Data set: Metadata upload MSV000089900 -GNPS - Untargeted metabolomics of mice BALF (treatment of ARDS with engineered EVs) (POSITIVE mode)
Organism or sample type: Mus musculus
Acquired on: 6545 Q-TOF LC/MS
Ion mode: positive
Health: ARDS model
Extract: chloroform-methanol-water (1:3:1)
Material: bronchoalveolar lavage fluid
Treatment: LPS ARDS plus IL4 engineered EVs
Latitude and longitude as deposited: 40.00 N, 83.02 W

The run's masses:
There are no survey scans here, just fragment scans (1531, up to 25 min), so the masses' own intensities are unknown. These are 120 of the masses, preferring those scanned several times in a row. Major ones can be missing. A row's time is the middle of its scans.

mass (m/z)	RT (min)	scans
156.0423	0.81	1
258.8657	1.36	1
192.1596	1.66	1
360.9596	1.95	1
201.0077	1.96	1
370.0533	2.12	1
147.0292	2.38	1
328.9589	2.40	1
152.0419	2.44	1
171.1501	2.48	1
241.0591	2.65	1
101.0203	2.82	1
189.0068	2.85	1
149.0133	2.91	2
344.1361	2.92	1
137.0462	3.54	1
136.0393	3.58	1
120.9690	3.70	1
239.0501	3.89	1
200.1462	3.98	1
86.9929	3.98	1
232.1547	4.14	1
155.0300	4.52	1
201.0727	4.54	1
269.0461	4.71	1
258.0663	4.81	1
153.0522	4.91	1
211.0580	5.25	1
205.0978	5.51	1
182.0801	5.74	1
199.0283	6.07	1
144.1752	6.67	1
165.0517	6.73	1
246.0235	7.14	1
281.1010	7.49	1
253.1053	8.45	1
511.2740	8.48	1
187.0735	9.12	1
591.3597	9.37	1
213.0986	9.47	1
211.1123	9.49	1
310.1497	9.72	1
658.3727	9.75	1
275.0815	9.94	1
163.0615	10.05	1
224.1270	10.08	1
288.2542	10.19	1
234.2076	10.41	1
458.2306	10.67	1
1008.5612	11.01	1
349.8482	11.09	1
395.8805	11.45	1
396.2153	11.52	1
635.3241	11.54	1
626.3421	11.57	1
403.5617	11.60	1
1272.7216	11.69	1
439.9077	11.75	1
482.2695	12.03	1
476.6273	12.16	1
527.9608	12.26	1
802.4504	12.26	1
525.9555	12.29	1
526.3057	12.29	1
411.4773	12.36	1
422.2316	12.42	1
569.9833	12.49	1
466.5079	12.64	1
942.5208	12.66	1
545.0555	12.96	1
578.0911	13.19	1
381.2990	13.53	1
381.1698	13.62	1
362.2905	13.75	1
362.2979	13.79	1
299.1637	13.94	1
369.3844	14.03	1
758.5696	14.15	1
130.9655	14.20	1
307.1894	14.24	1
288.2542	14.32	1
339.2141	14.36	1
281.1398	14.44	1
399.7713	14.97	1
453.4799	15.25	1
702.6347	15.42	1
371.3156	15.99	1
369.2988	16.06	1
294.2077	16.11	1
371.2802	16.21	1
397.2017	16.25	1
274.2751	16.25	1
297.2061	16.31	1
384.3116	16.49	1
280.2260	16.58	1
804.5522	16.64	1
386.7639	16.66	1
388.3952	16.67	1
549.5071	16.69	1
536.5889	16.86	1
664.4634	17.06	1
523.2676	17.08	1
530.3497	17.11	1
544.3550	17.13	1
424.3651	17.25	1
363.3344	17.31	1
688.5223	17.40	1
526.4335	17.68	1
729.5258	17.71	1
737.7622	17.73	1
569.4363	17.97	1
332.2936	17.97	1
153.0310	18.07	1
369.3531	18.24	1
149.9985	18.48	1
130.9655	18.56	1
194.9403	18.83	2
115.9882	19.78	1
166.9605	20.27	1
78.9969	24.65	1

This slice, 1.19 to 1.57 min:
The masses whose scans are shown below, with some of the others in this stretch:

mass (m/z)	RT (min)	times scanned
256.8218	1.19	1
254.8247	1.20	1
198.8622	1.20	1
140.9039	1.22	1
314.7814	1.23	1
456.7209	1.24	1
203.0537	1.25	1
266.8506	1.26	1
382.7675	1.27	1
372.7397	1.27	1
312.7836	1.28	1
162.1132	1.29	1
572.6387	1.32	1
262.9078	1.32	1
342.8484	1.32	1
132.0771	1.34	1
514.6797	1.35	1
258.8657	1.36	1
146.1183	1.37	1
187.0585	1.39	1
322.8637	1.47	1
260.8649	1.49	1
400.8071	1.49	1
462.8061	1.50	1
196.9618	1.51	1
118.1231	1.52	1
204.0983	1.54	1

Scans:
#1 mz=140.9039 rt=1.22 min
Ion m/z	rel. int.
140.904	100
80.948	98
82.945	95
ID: Tentative composition CHCl3Na+. This scan alone may not settle the call.

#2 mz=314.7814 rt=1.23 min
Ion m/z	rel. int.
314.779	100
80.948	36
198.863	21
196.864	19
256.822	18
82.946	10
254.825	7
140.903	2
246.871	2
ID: Reads as inorganic or metal-containing ion. Estimated probability 0.80.

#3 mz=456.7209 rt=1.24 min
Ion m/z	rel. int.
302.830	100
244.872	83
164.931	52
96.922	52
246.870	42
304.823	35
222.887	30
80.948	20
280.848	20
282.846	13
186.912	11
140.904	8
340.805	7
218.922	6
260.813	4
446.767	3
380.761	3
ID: Reads as inorganic or metal-containing ion. Estimated probability 0.80.

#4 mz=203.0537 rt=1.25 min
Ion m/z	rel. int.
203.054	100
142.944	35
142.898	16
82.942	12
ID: Reads as inorganic or metal-containing ion. This scan alone may not settle the call. Estimated probability 0.76.

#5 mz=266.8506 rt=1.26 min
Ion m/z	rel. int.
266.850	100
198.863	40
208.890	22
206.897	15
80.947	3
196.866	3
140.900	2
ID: Reads as inorganic or metal-containing ion. Estimated probability 0.80.

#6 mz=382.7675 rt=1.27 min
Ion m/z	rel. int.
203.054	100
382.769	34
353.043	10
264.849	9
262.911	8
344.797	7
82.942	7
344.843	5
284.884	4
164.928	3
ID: Reads as inorganic or metal-containing ion. This scan alone may not settle the call. Estimated probability 0.76.

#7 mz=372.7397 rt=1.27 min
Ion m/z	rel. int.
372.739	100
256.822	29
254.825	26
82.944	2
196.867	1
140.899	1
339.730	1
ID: Reads as inorganic or metal-containing ion. Estimated probability 0.80.

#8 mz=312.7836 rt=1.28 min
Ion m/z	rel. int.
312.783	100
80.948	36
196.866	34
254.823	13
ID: Likely salt cluster ion: Cl5Na6+. Estimated probability 0.91.

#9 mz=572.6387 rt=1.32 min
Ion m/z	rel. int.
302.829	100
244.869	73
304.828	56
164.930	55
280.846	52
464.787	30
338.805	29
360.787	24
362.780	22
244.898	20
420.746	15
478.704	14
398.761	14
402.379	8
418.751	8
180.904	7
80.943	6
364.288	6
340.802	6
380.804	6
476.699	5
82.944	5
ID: Reads as inorganic or metal-containing ion. Estimated probability 0.80.

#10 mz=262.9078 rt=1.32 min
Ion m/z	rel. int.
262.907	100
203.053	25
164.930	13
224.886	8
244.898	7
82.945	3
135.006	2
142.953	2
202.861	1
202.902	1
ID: Reads as inorganic or metal-containing ion. Estimated probability 0.80.

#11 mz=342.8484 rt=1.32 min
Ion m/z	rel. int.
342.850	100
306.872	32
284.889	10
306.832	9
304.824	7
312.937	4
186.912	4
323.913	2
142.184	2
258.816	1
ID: Reads as inorganic or metal-containing ion. Estimated probability 0.80.

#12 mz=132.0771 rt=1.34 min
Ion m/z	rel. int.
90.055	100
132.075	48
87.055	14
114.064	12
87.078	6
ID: Precursor loses CH3NO to 87.055. [M+H]+ of C4H9N3O2, probably Creatine, CN(CC(=O)O)C(=N)N. Estimated probability 0.86. Class: Carboxylic acids and derivatives.
Candidates for C4H9N3O2 [M+H]+, with the chance of each: 0.86 Creatine, CN(CC(=O)O)C(=N)N; 0.14 not listed

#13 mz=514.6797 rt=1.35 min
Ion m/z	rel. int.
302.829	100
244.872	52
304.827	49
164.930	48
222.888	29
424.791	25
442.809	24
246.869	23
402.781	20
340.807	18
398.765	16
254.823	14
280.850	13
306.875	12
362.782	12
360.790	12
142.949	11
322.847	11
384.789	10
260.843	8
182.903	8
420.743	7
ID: Reads as inorganic or metal-containing ion. Estimated probability 0.80.

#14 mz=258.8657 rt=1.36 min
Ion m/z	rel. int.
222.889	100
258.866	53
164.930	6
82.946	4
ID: Reads as inorganic or metal-containing ion. Estimated probability 0.80.

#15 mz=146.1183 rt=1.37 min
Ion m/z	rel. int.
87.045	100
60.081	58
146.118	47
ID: Composition C7H16NO2+; not identified further. Estimated probability 1.00.
Candidates for C7H16NO2 [M]+, with the chance of each: 0.41 Deoxycarnitine, C[N+](C)(C)CCCC(=O)O; 0.32 Acetylcholine, CC(=O)OCC[N+](C)(C)C; 0.27 not listed

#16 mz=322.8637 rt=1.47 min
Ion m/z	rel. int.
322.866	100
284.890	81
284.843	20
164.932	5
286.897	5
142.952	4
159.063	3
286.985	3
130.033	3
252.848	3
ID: Reads as inorganic or metal-containing ion. Estimated probability 0.80.

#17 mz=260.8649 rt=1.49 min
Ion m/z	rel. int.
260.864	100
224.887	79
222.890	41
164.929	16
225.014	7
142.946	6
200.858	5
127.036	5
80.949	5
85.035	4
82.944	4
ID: Reads as inorganic or metal-containing ion. Estimated probability 0.80.

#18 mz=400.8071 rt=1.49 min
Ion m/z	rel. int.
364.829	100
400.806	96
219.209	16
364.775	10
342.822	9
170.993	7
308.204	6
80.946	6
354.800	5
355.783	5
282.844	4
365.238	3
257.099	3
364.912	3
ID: Reads as inorganic or metal-containing ion. This scan alone may not settle the call. Estimated probability 0.76.

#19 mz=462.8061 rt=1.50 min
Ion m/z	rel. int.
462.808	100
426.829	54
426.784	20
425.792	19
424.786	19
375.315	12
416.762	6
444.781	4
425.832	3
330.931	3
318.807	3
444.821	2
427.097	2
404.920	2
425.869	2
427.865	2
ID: Precursor loses HCl to 426.829, 2 H2O to 426.784, C2H6O to 416.762.

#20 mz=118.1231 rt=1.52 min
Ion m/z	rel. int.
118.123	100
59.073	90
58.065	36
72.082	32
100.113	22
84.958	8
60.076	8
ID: Precursor loses H2O to 100.113. [M+H]+ of C6H15NO, probably N,N-Diethylethanolamine, CCN(CC)CCO. Estimated probability 0.77. Class: Organonitrogen compounds.
Candidates for C6H15NO [M+H]+, with the chance of each: 0.77 N,N-Diethylethanolamine, CCN(CC)CCO; 0.23 not listed

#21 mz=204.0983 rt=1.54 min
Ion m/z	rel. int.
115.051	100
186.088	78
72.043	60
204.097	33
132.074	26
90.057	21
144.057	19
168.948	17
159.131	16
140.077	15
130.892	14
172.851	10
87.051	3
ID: Precursor loses H2O to 186.088. C7H14N3O4+; most likely C7H13N3O4 as [M+H]+. No structure assigned.

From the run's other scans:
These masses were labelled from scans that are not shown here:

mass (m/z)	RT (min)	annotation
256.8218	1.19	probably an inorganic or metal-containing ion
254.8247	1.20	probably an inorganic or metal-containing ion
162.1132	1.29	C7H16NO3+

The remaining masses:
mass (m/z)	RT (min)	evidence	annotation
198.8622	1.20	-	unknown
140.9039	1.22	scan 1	tentatively CHCl3Na+
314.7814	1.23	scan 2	probably an inorganic or metal-containing ion
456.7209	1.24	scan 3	probably an inorganic or metal-containing ion
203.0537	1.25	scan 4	probably an inorganic or metal-containing ion
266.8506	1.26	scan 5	probably an inorganic or metal-containing ion
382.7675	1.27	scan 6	probably an inorganic or metal-containing ion
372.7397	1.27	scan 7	probably an inorganic or metal-containing ion
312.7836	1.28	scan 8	probably a salt cluster ion
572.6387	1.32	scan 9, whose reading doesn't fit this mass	unknown
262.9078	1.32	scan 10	probably an inorganic or metal-containing ion
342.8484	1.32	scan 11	probably an inorganic or metal-containing ion
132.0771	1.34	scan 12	likely Creatine, C4H9N3O2 [M+H]+
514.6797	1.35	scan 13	probably an inorganic or metal-containing ion
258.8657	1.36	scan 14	probably an inorganic or metal-containing ion
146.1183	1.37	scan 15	C7H16NO2+
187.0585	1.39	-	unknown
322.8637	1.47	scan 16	probably an inorganic or metal-containing ion
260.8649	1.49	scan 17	probably an inorganic or metal-containing ion
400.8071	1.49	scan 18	probably an inorganic or metal-containing ion
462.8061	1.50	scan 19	unknown
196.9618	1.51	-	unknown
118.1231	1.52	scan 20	likely N,N-Diethylethanolamine, C6H15NO [M+H]+, usually a lab contaminant
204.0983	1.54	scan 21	probably C7H13N3O4 [M+H]+